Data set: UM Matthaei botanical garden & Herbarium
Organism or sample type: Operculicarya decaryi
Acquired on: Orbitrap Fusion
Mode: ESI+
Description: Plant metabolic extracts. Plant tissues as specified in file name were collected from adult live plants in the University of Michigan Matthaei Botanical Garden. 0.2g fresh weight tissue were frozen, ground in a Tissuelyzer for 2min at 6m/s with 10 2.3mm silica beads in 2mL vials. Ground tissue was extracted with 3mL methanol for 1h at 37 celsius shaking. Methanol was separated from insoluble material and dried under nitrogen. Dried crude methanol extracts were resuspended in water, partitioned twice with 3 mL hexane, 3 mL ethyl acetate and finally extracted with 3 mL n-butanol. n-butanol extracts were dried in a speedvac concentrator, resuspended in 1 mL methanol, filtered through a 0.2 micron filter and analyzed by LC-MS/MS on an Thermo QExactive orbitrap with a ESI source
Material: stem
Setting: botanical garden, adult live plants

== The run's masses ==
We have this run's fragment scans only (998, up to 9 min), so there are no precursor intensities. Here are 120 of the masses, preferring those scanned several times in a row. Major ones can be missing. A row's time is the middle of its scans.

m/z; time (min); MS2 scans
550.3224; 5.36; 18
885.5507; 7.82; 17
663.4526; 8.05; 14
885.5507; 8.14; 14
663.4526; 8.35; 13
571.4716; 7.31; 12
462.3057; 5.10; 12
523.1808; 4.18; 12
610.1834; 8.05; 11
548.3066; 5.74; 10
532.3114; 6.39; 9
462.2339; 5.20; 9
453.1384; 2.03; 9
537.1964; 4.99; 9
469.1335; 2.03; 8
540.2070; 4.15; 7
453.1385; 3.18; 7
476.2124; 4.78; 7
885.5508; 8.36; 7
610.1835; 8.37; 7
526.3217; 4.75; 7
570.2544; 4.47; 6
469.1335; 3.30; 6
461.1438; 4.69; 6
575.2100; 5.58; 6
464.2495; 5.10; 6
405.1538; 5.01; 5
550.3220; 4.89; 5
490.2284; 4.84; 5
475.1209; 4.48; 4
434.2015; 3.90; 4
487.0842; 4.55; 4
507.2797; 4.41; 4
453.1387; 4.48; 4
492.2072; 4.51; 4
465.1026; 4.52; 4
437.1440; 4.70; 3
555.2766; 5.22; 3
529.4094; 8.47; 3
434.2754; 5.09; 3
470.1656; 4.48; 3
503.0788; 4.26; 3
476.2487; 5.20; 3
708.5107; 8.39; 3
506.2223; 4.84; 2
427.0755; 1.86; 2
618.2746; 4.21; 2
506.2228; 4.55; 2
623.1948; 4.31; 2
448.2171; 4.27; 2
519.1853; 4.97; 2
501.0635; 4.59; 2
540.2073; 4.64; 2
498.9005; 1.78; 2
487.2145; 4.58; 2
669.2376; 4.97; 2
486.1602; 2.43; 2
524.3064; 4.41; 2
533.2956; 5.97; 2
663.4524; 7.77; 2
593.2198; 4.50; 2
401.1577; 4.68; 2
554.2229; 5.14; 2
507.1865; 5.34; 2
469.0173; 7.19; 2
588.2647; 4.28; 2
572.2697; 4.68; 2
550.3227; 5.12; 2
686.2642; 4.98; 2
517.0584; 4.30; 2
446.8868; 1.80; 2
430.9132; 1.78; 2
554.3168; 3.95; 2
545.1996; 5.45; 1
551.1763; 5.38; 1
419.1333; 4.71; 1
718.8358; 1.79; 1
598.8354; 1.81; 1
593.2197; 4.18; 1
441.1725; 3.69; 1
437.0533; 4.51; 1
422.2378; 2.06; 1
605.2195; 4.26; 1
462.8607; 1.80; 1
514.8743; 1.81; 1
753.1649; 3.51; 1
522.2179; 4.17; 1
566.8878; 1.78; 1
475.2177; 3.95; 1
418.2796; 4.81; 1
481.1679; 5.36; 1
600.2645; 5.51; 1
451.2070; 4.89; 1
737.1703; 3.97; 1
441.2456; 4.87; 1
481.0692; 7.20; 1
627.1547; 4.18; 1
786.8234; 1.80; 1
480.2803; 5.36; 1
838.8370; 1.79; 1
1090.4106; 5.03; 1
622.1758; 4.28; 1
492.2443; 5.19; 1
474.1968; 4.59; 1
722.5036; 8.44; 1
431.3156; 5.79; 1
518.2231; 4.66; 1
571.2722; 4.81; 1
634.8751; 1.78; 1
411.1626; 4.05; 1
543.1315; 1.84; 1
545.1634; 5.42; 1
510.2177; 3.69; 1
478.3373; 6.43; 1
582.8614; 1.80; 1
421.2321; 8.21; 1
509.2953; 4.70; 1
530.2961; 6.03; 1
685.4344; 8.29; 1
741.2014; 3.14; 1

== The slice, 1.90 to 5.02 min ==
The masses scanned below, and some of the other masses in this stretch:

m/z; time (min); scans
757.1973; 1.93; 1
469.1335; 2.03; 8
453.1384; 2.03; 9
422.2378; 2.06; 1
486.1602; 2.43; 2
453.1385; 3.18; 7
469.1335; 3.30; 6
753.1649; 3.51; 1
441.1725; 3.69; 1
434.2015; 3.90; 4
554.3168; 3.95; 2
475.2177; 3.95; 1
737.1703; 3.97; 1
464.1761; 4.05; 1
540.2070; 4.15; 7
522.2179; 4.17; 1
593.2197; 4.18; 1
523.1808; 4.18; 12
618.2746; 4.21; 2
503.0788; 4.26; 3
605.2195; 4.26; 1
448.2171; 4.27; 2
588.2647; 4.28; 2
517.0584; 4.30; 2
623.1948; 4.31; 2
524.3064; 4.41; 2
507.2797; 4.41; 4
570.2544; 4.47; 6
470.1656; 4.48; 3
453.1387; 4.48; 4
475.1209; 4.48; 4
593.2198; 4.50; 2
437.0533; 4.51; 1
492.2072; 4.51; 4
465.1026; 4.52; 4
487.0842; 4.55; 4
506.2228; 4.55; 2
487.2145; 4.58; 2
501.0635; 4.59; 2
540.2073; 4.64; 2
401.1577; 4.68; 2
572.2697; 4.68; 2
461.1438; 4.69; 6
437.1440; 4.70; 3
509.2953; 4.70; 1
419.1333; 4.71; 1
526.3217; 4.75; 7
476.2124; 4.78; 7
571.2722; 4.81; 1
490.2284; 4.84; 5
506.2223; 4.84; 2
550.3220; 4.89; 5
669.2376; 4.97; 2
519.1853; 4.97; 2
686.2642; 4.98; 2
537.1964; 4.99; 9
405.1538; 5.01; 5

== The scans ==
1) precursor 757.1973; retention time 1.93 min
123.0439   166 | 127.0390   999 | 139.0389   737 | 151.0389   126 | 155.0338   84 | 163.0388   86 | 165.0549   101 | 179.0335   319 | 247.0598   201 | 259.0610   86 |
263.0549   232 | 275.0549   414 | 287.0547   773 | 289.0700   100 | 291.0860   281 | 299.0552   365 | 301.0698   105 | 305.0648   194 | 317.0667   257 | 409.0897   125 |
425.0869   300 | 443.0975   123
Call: Likely formula C36H36O18 ([M+H]+, ion C36H37O18+). (p = 0.92). Class: Flavonoids.
Peak assignments: 443.0975 C22H19O10+; 425.0869 C22H17O9+; 305.0648 C15H13O7+; 301.0698 C16H13O6+; 299.0552 C16H11O6+; 291.0860 C15H15O6+; 289.0700 C15H13O6+; 287.0547 C15H11O6+; 275.0549 C14H11O6+; 263.0549 C13H11O6+; 259.0610 C14H11O5+; 247.0598 C13H11O5+; 179.0335 C9H7O4+; 165.0549 C9H9O3+; 163.0388 C9H7O3+; 155.0338 C7H7O4+; 151.0389 C8H7O3+; 139.0389 C7H7O3+; 127.0390 C6H7O3+; 123.0439 C7H7O2+
Chance of each structure for C36H36O18 [M+H]+: OCC1OC(OC2Cc3c(O)cc(O)c(C4c5c(O)cc(O)cc5OC(c5ccc(O)c(O)c5)C4O)c3OC2c2cc(O)c(O)c(O)c2)C(O)C(O)C1O: 7%; OCC1OC(OC2Cc3c(O)cc(O)c(C4c5c(O)cc(O)cc5OC(c5cc(O)c(O)c(O)c5)C4O)c3OC2c2ccc(O)c(O)c2)C(O)C(O)C1O (in silico): 5%; other: 88%

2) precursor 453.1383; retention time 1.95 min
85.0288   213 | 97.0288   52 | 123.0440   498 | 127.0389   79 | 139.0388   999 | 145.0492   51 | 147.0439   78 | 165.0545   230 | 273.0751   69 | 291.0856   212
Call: Likely formula C21H24O11 ([M+H]+, ion C21H25O11+). (p = 0.97). Class: Flavonoids.
Peak assignments: 291.0856 C15H15O6+ (loss of C6H10O5); 273.0751 C15H13O5+ (loss of C6H12O6); 165.0545 C9H9O3+; 147.0439 C9H7O2+; 145.0492 C6H9O4+; 139.0388 C7H7O3+; 127.0389 C6H7O3+; 123.0440 C7H7O2+; 97.0288 C5H5O2+; 85.0288 C4H5O2+
Chance of each structure for C21H24O11 [M+H]+: Catechin 7-O-glucopyranoside, OCC1OC(Oc2cc(O)c3c(c2)OC(c2ccc(O)c(O)c2)C(O)C3)C(O)C(O)C1O: 50%; Catechin-5-O-glucoside, OCC1OC(Oc2cc(O)cc3c2CC(O)C(c2ccc(O)c(O)c2)O3)C(O)C(O)C1O: 17%; Catechin 4'-O-glucopyranoside, OCC1OC(Oc2ccc(C3Oc4cc(O)cc(O)c4CC3O)cc2O)C(O)C(O)C1O: 7%; Catechin 3'-glucoside, OCC1OC(Oc2cc(C3Oc4cc(O)cc(O)c4CC3O)ccc2O)C(O)C(O)C1O: 5%; other: 21%

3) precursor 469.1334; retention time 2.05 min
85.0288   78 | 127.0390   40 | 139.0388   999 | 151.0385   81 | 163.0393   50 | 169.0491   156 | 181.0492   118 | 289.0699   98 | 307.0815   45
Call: Likely formula C21H24O12 ([M+H]+, ion C21H25O12+). (p = 0.99). Class: Flavonoids.
Peak assignments: 307.0815 C15H15O7+ (loss of C6H10O5); 289.0699 C15H13O6+ (loss of C6H12O6); 181.0492 C9H9O4+; 169.0491 C8H9O4+; 163.0393 C9H7O3+; 151.0385 C8H7O3+; 139.0388 C7H7O3+; 127.0390 C6H7O3+; 85.0288 C4H5O2+

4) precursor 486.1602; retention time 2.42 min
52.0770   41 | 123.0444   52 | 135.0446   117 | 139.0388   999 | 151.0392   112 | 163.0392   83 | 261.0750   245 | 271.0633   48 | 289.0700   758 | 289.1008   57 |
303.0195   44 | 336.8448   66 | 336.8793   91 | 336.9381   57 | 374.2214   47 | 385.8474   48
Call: Likely formula C21H24O12 ([M+NH4]+, ion C21H28NO12+). (p = 0.97).
Peak assignments: 289.0700 C15H13O6+ (loss of C6H15NO6); 261.0750 C14H13O5+; 163.0392 C9H7O3+; 151.0392 C8H7O3+; 139.0388 C7H7O3+; 135.0446 C8H7O2+; 123.0444 C7H7O2+
Chance of each structure for C21H24O12 [M+NH4]+: OCC1OC(OC2(O)Cc3c(O)cc(O)cc3OC2c2ccc(O)c(O)c2)C(O)C(O)C1O: 43%; OCC1OC(OC2(c3ccc(O)c(O)c3)Oc3cc(O)cc(O)c3CC2O)C(O)C(O)C1O: 12%; Catechin-4-ol 3-O-glycopyranoside, OCC1OC(OC2C(O)c3c(O)cc(O)cc3OC2c2ccc(O)c(O)c2)C(O)C(O)C1O: 3%; other: 42%

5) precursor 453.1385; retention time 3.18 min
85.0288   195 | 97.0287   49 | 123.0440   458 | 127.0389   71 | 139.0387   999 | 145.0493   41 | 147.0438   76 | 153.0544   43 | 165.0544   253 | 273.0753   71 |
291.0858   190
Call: Likely formula C21H24O11 ([M+H]+, ion C21H25O11+). (p = 0.98).
Peak assignments: 291.0858 C15H15O6+ (loss of C6H10O5); 273.0753 C15H13O5+ (loss of C6H12O6); 165.0544 C9H9O3+; 153.0544 C8H9O3+; 147.0438 C9H7O2+; 145.0493 C6H9O4+; 139.0387 C7H7O3+; 127.0389 C6H7O3+; 123.0440 C7H7O2+; 97.0287 C5H5O2+; 85.0288 C4H5O2+
Chance of each structure for C21H24O11 [M+H]+: Catechin 7-O-glucopyranoside, OCC1OC(Oc2cc(O)c3c(c2)OC(c2ccc(O)c(O)c2)C(O)C3)C(O)C(O)C1O: 50%; Catechin-5-O-glucoside, OCC1OC(Oc2cc(O)cc3c2CC(O)C(c2ccc(O)c(O)c2)O3)C(O)C(O)C1O: 17%; Catechin 4'-O-glucopyranoside, OCC1OC(Oc2ccc(C3Oc4cc(O)cc(O)c4CC3O)cc2O)C(O)C(O)C1O: 7%; Catechin 3'-glucoside, OCC1OC(Oc2cc(C3Oc4cc(O)cc(O)c4CC3O)ccc2O)C(O)C(O)C1O: 5%; other: 21%

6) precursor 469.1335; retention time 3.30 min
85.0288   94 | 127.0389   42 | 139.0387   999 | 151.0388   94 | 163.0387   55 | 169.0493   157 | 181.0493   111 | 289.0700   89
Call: Composition C21H25O12+; not identified further. (p = 1.00). Class: Flavonoids.
Peak assignments: 289.0700 C15H13O6+ (loss of C6H12O6); 181.0493 C9H9O4+; 169.0493 C8H9O4+; 163.0387 C9H7O3+; 151.0388 C8H7O3+; 139.0387 C7H7O3+; 127.0389 C6H7O3+; 85.0288 C4H5O2+

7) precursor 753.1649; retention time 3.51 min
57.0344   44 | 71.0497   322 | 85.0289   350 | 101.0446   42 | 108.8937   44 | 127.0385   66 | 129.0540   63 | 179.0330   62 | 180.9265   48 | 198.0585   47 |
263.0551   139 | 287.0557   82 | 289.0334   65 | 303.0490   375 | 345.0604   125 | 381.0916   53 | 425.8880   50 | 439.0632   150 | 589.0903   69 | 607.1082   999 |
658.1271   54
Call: Likely formula C36H32O18 ([M+H]+, ion C36H33O18+). (p = 0.92).
Peak assignments: 607.1082 C30H23O14+ (loss of C6H10O4); 345.0604 C17H13O8+; 303.0490 C15H11O7+; 289.0334 C14H9O7+; 287.0557 C15H11O6+; 263.0551 C13H11O6+; 179.0330 C9H7O4+; 129.0540 C6H9O3+; 127.0385 C6H7O3+; 85.0289 C4H5O2+; 71.0497 C4H7O+; 57.0344 C3H5O+

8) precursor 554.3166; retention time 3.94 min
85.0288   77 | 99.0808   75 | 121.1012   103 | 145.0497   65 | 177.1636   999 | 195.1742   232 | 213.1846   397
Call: Likely formula C25H44O12 ([M+NH4]+, ion C25H48NO12+). (p = 0.99).
Peak assignments: 213.1846 C13H25O2+; 195.1742 C13H23O+; 177.1636 C13H21+; 145.0497 C6H9O4+; 121.1012 C9H13+; 99.0808 C6H11O+; 85.0288 C4H5O2+

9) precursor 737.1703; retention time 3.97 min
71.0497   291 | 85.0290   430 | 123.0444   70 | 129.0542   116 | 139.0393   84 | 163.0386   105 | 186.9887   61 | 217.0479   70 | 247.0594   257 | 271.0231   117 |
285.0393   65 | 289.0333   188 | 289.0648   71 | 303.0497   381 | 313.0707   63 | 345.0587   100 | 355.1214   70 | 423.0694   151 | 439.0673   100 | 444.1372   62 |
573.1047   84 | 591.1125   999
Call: Likely formula C36H32O17 ([M+H]+, ion C36H33O17+). (p = 0.97).
Peak assignments: 591.1125 C30H23O13+ (loss of C6H10O4); 439.0673 C22H15O10+; 313.0707 C17H13O6+; 303.0497 C15H11O7+; 289.0333 C14H9O7+; 285.0393 C15H9O6+; 247.0594 C13H11O5+; 163.0386 C9H7O3+; 139.0393 C7H7O3+; 129.0542 C6H9O3+; 123.0444 C7H7O2+; 85.0290 C4H5O2+; 71.0497 C4H7O+

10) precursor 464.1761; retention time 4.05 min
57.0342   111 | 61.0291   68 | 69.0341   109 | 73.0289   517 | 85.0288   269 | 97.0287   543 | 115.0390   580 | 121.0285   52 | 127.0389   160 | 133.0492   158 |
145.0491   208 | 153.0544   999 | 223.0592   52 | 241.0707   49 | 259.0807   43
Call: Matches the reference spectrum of Gaultherin. Formula C19H26O12, ion [M+NH4]+, structure COC(=O)c1ccccc1OC1OC(COC2OCC(O)C(O)C2O)C(O)C(O)C1O. Stereochemistry is not determined.
Peak assignments: 259.0807 C11H15O7+; 241.0707 C11H13O6+; 223.0592 C11H11O5+; 153.0544 C8H9O3+; 145.0491 C6H9O4+; 133.0492 C5H9O4+; 127.0389 C6H7O3+; 121.0285 C7H5O2+; 115.0390 C5H7O3+; 97.0287 C5H5O2+; 85.0288 C4H5O2+; 73.0289 C3H5O2+; 69.0341 C4H5O+; 61.0291 C2H5O2+; 57.0342 C3H5O+

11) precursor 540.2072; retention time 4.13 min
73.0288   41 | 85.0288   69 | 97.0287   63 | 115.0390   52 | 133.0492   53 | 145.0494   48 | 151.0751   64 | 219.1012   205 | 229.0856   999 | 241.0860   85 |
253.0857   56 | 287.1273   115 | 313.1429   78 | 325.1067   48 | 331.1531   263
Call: Tentatively Lysidiside m, OCC1OC(OC2C(Oc3cc(O)cc(C=Cc4ccc(O)cc4)c3)OCC(O)C2O)C(O)C(O)C1O or a related isomer (C25H30O12, [M+NH4]+). (p = 0.51). Class: Stilbenes.
Peak assignments: 331.1531 C19H23O5+; 313.1429 C19H21O4+; 287.1273 C17H19O4+; 253.0857 C16H13O3+; 241.0860 C15H13O3+; 229.0856 C14H13O3+; 219.1012 C13H15O3+; 151.0751 C9H11O2+; 145.0494 C6H9O4+; 133.0492 C5H9O4+; 115.0390 C5H7O3+; 97.0287 C5H5O2+; 85.0288 C4H5O2+; 73.0288 C3H5O2+

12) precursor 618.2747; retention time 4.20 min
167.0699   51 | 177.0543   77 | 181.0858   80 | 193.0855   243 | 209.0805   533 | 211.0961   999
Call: Likely formula C28H40O14 ([M+NH4]+, ion C28H44NO14+). (p = 1.00). Class: Lignan glycosides.
Peak assignments: 211.0961 C11H15O4+; 209.0805 C11H13O4+; 193.0855 C11H13O3+; 181.0858 C10H13O3+; 177.0543 C10H9O3+; 167.0699 C9H11O3+
Chance of each structure for C28H40O14 [M+NH4]+: COc1cc(C(OC2OC(CO)C(O)C(O)C2O)C(CO)Oc2c(OC)cc(CCCO)cc2OC)cc(OC)c1O (in silico): 6%; COc1cc(CCCO)cc(OC)c1OC(CO)C(O)c1cc(OC)c(OC2OC(CO)C(O)C(O)C2O)c(OC)c1 (in silico): 4%; COc1cc(C(O)C(COC2OC(CO)C(O)C(O)C2O)Oc2c(OC)cc(CCCO)cc2OC)cc(OC)c1O (in silico): 3%; other: 87%

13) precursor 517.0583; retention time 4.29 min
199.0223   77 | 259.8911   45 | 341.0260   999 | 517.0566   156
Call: Composition C21H18NaO14+; not identified further. (p = 0.92).
Peak assignments: 517.0566 C21H18NaO14+ precursor; 341.0260 C15H10NaO8+ (loss of C6H8O6)
Chance of each structure for C21H18O14 [M+Na]+: Hibifolin, O=C(O)C1OC(Oc2c(O)cc(O)c3c(=O)c(O)c(-c4ccc(O)c(O)c4)oc23)C(O)C(O)C1O: 28%; myricetin 5-O-glucuronide, O=C(O)C1OC(Oc2cc(O)cc3oc(-c4cc(O)c(O)c(O)c4)c(O)c(=O)c23)C(O)C(O)C1O: 14%; other: 58%

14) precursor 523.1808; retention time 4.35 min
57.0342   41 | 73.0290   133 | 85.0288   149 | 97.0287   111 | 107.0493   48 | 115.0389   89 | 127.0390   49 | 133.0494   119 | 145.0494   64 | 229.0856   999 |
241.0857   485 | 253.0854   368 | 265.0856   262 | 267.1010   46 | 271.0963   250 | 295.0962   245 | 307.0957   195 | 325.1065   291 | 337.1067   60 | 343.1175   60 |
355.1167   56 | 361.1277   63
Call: This mass peaks at the same time as that of scan 11, and the two masses fit one molecule, C25H30O12, as [M+NH4]+ there and [M+H]+ here. That would make the ion C25H31O12+.
Peak assignments: 361.1277 C19H21O7+ (loss of C6H10O5); 355.1167 C20H19O6+ (loss of C5H12O6); 343.1175 C19H19O6+ (loss of C6H12O6); 325.1065 C19H17O5+ (loss of C6H14O7); 295.0962 C18H15O4+; 271.0963 C16H15O4+; 267.1010 C17H15O3+; 265.0856 C17H13O3+; 253.0854 C16H13O3+; 241.0857 C15H13O3+; 229.0856 C14H13O3+; 145.0494 C6H9O4+; 133.0494 C5H9O4+; 127.0390 C6H7O3+; 115.0389 C5H7O3+; 107.0493 C7H7O+; 97.0287 C5H5O2+; 85.0288 C4H5O2+; 73.0290 C3H5O2+; 57.0342 C3H5O+
Chance of each structure for C25H30O12 [M+H]+: Lysidiside l, Oc1ccc(C=Cc2cc(O)cc(OC3OC(COC4OCC(O)C(O)C4O)C(O)C(O)C3O)c2)cc1: 18%; other: 82%

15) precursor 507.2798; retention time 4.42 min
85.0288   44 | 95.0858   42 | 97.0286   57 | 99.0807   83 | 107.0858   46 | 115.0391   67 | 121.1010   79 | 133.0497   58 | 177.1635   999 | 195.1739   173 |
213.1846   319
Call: Composition C24H43O11+; not identified further. (p = 1.00). Class: Prenol lipids.
Peak assignments: 213.1846 C13H25O2+; 195.1739 C13H23O+; 177.1635 C13H21+; 133.0497 C5H9O4+; 121.1010 C9H13+; 115.0391 C5H7O3+; 107.0858 C8H11+; 99.0807 C6H11O+; 97.0286 C5H5O2+; 95.0858 C7H11+; 85.0288 C4H5O2+

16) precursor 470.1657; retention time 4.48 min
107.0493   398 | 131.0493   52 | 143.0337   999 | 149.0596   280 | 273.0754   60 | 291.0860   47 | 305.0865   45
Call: Likely formula C21H24O11 ([M+NH4]+, ion C21H28NO11+). (p = 0.99).
Peak assignments: 305.0865 C12H17O9+ (loss of C9H11NO2); 291.0860 C15H15O6+ (loss of C6H13NO5); 273.0754 C15H13O5+ (loss of C6H15NO6); 149.0596 C9H9O2+; 143.0337 C6H7O4+; 131.0493 C9H7O+; 107.0493 C7H7O+

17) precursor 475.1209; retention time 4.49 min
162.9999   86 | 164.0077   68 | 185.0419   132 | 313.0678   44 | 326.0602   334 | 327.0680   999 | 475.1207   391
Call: Comes out with scan 16, and together they fit one molecule, C21H24O11, as [M+NH4]+ there and [M+Na]+ here. The ion is then C21H24NaO11+.
Peak assignments: 475.1207 C21H24NaO11+ precursor; 327.0680 C12H16NaO9+ (loss of C9H8O2); 326.0602 C12H15NaO9+•; 313.0678 C15H14NaO6+ (loss of C6H10O5); 185.0419 C6H10NaO5+; 162.9999 C6H4NaO4+

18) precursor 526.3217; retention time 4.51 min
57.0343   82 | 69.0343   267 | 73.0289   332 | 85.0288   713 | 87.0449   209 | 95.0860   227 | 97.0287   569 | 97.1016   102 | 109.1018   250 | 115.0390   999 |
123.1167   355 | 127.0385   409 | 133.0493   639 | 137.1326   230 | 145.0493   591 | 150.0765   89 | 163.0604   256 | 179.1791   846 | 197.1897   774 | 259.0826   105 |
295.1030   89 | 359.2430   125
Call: Tentatively CC(O)CCC1C(C)CC(OC2OC(COC3OCC(O)(CO)C3O)C(O)C(O)C2O)CC1(C)C or a related isomer (C24H44O11, [M+NH4]+). (p = 0.51).
Peak assignments: 359.2430 C19H35O6+ (loss of C5H13NO5); 295.1030 C11H19O9+; 197.1897 C13H25O+; 179.1791 C13H23+; 163.0604 C6H11O5+; 150.0765 C5H12NO4+; 145.0493 C6H9O4+; 137.1326 C10H17+; 133.0493 C5H9O4+; 127.0385 C6H7O3+; 123.1167 C9H15+; 115.0390 C5H7O3+; 109.1018 C8H13+; 97.1016 C7H13+; 97.0287 C5H5O2+; 95.0860 C7H11+; 87.0449 C4H7O2+; 85.0288 C4H5O2+; 73.0289 C3H5O2+; 69.0343 C4H5O+; 57.0343 C3H5O+

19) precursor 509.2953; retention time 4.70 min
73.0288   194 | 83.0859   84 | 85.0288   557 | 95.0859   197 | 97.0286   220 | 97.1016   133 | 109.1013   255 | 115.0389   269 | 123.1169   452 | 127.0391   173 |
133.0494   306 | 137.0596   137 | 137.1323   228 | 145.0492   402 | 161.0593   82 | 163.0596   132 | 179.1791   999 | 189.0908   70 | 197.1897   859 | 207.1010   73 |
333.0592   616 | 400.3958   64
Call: Comes out with scan 18, and the two masses fit one molecule, C24H44O11, as [M+NH4]+ there and [M+H]+ here. So this ion is probably C24H45O11+.
Peak assignments: 207.1010 C12H15O3+; 197.1897 C13H25O+; 189.0908 C12H13O2+; 179.1791 C13H23+; 163.0596 C6H11O5+; 161.0593 C10H9O2+; 145.0492 C6H9O4+; 137.1323 C10H17+; 137.0596 C8H9O2+; 133.0494 C5H9O4+; 127.0391 C6H7O3+; 123.1169 C9H15+; 115.0389 C5H7O3+; 109.1013 C8H13+; 97.1016 C7H13+; 97.0286 C5H5O2+; 95.0859 C7H11+; 85.0288 C4H5O2+; 83.0859 C6H11+; 73.0288 C3H5O2+

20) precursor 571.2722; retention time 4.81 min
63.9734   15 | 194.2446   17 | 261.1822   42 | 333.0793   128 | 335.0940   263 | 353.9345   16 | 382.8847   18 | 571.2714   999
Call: Likely formula C26H44O12 ([M+Na]+, ion C26H44NaO12+). (p = 0.97).
Peak assignments: 571.2714 C26H44NaO12+ precursor; 335.0940 C11H20NaO10+; 333.0793 C11H18NaO10+; 261.1822 C15H26NaO2+

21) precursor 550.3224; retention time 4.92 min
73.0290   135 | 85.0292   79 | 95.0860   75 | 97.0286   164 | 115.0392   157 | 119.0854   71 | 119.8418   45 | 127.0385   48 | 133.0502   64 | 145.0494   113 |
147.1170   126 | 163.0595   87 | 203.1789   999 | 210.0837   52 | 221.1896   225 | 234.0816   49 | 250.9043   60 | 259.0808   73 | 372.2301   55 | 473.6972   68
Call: Likely formula C26H44O11 ([M+NH4]+, ion C26H48NO11+). (p = 0.97).
Peak assignments: 259.0808 C11H15O7+; 221.1896 C15H25O+; 203.1789 C15H23+; 163.0595 C6H11O5+; 147.1170 C11H15+; 145.0494 C6H9O4+; 133.0502 C5H9O4+; 127.0385 C6H7O3+; 119.0854 C9H11+; 115.0392 C5H7O3+; 97.0286 C5H5O2+; 95.0860 C7H11+; 85.0292 C4H5O2+; 73.0290 C3H5O2+

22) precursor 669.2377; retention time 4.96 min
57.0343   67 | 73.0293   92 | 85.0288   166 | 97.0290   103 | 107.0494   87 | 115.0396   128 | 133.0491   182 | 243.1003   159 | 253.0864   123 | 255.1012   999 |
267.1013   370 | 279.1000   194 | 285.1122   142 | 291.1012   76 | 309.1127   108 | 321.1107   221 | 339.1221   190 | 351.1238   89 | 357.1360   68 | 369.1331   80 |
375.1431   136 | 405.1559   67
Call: Likely formula C31H40O16 ([M+H]+, ion C31H41O16+). (p = 0.95).
Peak assignments: 375.1431 C20H23O7+; 369.1331 C21H21O6+; 351.1238 C21H19O5+; 339.1221 C20H19O5+; 309.1127 C19H17O4+; 291.1012 C19H15O3+; 285.1122 C17H17O4+; 267.1013 C17H15O3+; 255.1012 C16H15O3+; 253.0864 C16H13O3+; 133.0491 C5H9O4+; 115.0396 C5H7O3+; 107.0494 C7H7O+; 97.0290 C5H5O2+; 85.0288 C4H5O2+; 73.0293 C3H5O2+; 57.0343 C3H5O+

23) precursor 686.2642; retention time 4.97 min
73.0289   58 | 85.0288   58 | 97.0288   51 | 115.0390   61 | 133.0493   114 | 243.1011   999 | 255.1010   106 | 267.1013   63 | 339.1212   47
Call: Comes out with scan 22, and the two masses fit one molecule, C31H40O16, as [M+H]+ there and [M+NH4]+ here. So this ion is probably C31H44NO16+.
Peak assignments: 267.1013 C17H15O3+; 255.1010 C16H15O3+; 243.1011 C15H15O3+; 133.0493 C5H9O4+; 115.0390 C5H7O3+; 97.0288 C5H5O2+; 85.0288 C4H5O2+; 73.0289 C3H5O2+

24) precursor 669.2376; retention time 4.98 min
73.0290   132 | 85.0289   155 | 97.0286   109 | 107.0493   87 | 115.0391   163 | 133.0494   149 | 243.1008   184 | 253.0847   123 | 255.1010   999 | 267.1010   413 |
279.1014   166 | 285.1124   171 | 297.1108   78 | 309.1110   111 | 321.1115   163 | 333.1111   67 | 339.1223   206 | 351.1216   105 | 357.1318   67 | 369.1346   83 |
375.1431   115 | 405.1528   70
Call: Likely formula C31H40O16 ([M+H]+, ion C31H41O16+). (p = 0.95).
Peak assignments: 375.1431 C20H23O7+; 351.1216 C21H19O5+; 339.1223 C20H19O5+; 333.1111 C21H17O4+; 321.1115 C20H17O4+; 285.1124 C17H17O4+; 279.1014 C18H15O3+; 267.1010 C17H15O3+; 255.1010 C16H15O3+; 243.1008 C15H15O3+; 133.0494 C5H9O4+; 115.0391 C5H7O3+; 107.0493 C7H7O+; 97.0286 C5H5O2+; 85.0289 C4H5O2+; 73.0290 C3H5O2+

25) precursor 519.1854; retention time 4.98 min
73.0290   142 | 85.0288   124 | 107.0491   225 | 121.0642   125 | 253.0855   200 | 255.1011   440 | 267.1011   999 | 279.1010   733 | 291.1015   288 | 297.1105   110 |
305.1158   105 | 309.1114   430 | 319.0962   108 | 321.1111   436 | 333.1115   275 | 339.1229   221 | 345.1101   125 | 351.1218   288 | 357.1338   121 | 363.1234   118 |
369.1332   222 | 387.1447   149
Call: Composition C26H31O11+; not identified further. (p = 0.98).
Peak assignments: 387.1447 C21H23O7+ (loss of C5H8O4); 369.1332 C21H21O6+ (loss of C5H10O5); 357.1338 C20H21O6+ (loss of C6H10O5); 351.1218 C21H19O5+ (loss of C5H12O6); 339.1229 C20H19O5+ (loss of C6H12O6); 321.1111 C20H17O4+ (loss of C6H14O7); 309.1114 C19H17O4+; 291.1015 C19H15O3+; 279.1010 C18H15O3+; 267.1011 C17H15O3+; 255.1011 C16H15O3+; 253.0855 C16H13O3+; 121.0642 C8H9O+; 107.0491 C7H7O+; 85.0288 C4H5O2+; 73.0290 C3H5O2+

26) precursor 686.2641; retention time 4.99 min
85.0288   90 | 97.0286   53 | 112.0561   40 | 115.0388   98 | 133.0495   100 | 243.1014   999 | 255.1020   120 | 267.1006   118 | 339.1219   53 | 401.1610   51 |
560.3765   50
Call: Comes out with scan 22, and the two masses fit one molecule, C31H40O16, as [M+H]+ there and [M+NH4]+ here. So this ion is probably C31H44NO16+.
Peak assignments: 339.1219 C20H19O5+; 267.1006 C17H15O3+; 255.1020 C16H15O3+; 243.1014 C15H15O3+; 133.0495 C5H9O4+; 115.0388 C5H7O3+; 97.0286 C5H5O2+; 85.0288 C4H5O2+

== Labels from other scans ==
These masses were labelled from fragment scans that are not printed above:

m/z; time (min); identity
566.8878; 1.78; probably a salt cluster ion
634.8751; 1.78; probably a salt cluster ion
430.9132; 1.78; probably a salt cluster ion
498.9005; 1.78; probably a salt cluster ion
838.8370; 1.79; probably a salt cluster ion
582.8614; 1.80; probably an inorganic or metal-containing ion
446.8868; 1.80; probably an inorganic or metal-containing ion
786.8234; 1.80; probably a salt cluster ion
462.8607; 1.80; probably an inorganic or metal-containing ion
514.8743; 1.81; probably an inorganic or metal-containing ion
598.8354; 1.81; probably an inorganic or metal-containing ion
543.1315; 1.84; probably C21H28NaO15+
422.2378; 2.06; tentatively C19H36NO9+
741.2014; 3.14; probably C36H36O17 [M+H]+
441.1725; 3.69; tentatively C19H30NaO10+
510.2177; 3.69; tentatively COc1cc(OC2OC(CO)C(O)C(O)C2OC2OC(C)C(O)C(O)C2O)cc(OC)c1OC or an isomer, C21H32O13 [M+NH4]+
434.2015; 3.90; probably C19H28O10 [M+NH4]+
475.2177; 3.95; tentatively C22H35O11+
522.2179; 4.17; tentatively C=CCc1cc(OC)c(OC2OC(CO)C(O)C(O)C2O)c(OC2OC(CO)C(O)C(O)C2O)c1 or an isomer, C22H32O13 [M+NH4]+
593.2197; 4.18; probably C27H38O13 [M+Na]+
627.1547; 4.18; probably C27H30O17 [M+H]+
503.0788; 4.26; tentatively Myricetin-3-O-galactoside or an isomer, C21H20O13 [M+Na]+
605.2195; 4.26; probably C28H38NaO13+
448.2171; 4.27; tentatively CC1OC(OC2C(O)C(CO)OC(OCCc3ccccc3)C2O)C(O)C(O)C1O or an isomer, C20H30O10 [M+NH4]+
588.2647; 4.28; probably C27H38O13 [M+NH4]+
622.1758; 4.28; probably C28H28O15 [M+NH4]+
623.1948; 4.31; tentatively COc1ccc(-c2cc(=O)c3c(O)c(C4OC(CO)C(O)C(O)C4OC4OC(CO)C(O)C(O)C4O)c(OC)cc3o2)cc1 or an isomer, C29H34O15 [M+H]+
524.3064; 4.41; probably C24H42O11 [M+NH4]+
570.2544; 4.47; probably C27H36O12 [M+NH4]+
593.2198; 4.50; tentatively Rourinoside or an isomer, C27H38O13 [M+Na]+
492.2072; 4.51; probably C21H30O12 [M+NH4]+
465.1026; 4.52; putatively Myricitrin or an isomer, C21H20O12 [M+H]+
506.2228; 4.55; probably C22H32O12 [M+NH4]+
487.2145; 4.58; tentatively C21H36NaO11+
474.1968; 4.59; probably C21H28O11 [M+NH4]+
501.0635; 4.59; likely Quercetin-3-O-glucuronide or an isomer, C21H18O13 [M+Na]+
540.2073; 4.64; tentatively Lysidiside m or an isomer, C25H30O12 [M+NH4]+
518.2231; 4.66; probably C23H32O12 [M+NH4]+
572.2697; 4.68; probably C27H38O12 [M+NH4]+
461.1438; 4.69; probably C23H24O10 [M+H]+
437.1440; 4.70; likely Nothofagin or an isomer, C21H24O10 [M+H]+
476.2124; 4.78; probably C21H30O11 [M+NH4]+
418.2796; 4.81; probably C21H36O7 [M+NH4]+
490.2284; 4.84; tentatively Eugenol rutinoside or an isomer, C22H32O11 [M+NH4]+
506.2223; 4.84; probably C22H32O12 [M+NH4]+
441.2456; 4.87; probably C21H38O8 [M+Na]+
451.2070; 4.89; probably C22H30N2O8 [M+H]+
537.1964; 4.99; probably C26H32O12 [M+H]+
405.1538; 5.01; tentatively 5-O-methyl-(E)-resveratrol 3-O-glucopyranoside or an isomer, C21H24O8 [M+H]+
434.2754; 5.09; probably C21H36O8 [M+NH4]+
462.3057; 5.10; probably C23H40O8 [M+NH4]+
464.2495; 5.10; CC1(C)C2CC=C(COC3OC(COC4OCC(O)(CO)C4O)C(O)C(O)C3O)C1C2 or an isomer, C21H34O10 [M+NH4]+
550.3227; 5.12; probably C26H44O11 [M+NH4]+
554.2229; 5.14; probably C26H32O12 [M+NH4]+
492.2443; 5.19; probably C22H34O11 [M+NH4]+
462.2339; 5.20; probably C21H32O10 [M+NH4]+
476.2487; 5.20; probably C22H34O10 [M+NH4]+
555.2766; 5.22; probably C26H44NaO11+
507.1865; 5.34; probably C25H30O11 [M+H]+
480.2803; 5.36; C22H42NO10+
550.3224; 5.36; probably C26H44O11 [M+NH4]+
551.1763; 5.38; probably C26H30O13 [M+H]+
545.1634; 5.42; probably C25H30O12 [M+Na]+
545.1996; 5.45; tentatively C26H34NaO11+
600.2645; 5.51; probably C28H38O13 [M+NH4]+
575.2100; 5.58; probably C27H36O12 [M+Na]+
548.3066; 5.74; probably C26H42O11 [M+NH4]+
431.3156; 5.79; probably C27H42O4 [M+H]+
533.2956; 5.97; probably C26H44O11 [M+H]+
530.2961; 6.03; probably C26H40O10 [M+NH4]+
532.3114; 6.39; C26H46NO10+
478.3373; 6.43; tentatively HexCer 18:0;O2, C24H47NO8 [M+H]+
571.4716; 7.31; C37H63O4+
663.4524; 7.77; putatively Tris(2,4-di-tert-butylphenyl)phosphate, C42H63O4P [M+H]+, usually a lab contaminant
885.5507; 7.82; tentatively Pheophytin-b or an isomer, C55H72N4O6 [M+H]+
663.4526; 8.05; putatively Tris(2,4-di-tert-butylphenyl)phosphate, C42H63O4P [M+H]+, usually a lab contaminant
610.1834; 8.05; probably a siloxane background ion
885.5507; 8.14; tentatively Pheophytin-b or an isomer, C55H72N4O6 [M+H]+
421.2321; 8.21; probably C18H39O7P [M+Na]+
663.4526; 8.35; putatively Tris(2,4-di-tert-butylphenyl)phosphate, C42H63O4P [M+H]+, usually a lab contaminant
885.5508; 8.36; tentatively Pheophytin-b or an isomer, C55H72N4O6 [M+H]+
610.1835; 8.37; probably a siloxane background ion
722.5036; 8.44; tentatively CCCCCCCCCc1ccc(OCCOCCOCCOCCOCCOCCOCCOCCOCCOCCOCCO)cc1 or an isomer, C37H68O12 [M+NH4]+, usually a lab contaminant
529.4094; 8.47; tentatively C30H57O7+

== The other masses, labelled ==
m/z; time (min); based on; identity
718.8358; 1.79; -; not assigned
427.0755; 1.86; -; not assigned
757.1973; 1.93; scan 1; probably C36H36O18 [M+H]+
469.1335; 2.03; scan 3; probably C21H24O12 [M+H]+
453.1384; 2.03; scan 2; probably C21H24O11 [M+H]+
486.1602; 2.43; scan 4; probably C21H24O12 [M+NH4]+
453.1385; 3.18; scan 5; probably C21H24O11 [M+H]+
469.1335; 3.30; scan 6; C21H25O12+
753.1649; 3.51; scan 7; probably C36H32O18 [M+H]+
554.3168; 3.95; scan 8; probably C25H44O12 [M+NH4]+
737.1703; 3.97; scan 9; probably C36H32O17 [M+H]+
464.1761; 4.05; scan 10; putatively Gaultherin or an isomer, C19H26O12 [M+NH4]+
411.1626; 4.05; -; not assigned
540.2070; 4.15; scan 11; tentatively Lysidiside m or an isomer, C25H30O12 [M+NH4]+
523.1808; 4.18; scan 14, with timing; probably [M+H]+ of the molecule that gives 540.2070 (tentatively Lysidiside m or an isomer)
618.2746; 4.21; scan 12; probably C28H40O14 [M+NH4]+
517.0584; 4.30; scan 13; C21H18NaO14+
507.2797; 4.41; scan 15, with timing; probably [M+H]+ of the molecule that gives 524.3064 (C24H42O11)
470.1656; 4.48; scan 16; probably C21H24O11 [M+NH4]+
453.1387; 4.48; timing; probably [M+H]+ of the molecule that gives 470.1656 (C21H24O11)
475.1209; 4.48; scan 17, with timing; probably [M+Na]+ of the molecule that gives 470.1656 (C21H24O11)
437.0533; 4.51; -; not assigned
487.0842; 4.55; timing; probably [M+Na]+ of the molecule that gives 465.1026 (putatively Myricitrin or an isomer)
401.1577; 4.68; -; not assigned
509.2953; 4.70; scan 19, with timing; probably [M+H]+ of the molecule that gives 526.3217 (C24H44O11)
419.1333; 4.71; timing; probably [M+H-H2O]+ of the molecule that gives 437.1440 (likely Nothofagin or an isomer)
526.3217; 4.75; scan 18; tentatively CC(O)CCC1C(C)CC(OC2OC(COC3OCC(O)(CO)C3O)C(O)C(O)C2O)CC1(C)C or an isomer, C24H44O11 [M+NH4]+
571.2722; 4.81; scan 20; probably C26H44O12 [M+Na]+
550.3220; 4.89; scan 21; probably C26H44O11 [M+NH4]+
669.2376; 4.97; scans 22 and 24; probably C31H40O16 [M+H]+
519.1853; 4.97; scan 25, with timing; probably [M+H-H2O]+ of the molecule that gives 537.1964 (C26H32O12)
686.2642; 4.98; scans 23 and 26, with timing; probably [M+NH4]+ of the molecule that gives 669.2376 (C31H40O16)
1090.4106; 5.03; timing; probably [2M+NH4]+ of the molecule that gives 537.1964 (C26H32O12)
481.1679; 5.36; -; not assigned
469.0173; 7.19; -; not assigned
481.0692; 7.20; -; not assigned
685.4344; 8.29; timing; probably [M+Na]+ of the molecule that gives 663.4526 (putatively Tris(2,4-di-tert-butylphenyl)phosphate), usually a lab contaminant
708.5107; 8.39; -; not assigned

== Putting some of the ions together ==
- At 4.15 min, 2 masses probably come from one molecule, tentatively Lysidiside m or an isomer (C25H30O12): 540.2070 [M+NH4]+ and 523.1808 [M+H]+.
- At 4.41 min, 2 masses probably come from one molecule, C24H42O11: 524.3064 [M+NH4]+ and 507.2797 [M+H]+.
- At 4.48 min, 3 masses probably come from one molecule, C21H24O11: 470.1656 [M+NH4]+, 453.1387 [M+H]+ and 475.1209 [M+Na]+.
- At 4.52 min, 2 masses probably come from one molecule, putatively Myricitrin or an isomer (C21H20O12): 465.1026 [M+H]+ and 487.0842 [M+Na]+.
- At 4.70 min, 2 masses probably come from one molecule, likely Nothofagin or an isomer (C21H24O10): 437.1440 [M+H]+ and 419.1333 [M+H-H2O]+.
- At 4.75 min, 2 masses probably come from one molecule, tentatively CC(O)CCC1C(C)CC(OC2OC(COC3OCC(O)(CO)C3O)C(O)C(O)C2O)CC1(C)C or an isomer (C24H44O11): 526.3217 [M+NH4]+ and 509.2953 [M+H]+.
- At 4.97 min, 2 masses probably come from one molecule, C31H40O16: 669.2376 [M+H]+ and 686.2642 [M+NH4]+.
- At 4.99 min, 3 masses probably come from one molecule, C26H32O12: 537.1964 [M+H]+, 519.1853 [M+H-H2O]+ and 1090.4106 [2M+NH4]+.
- At 8.35 min, 2 masses probably come from one molecule, putatively Tris(2,4-di-tert-butylphenyl)phosphate (C42H63O4P), usually a lab contaminant: 663.4526 [M+H]+ and 685.4344 [M+Na]+.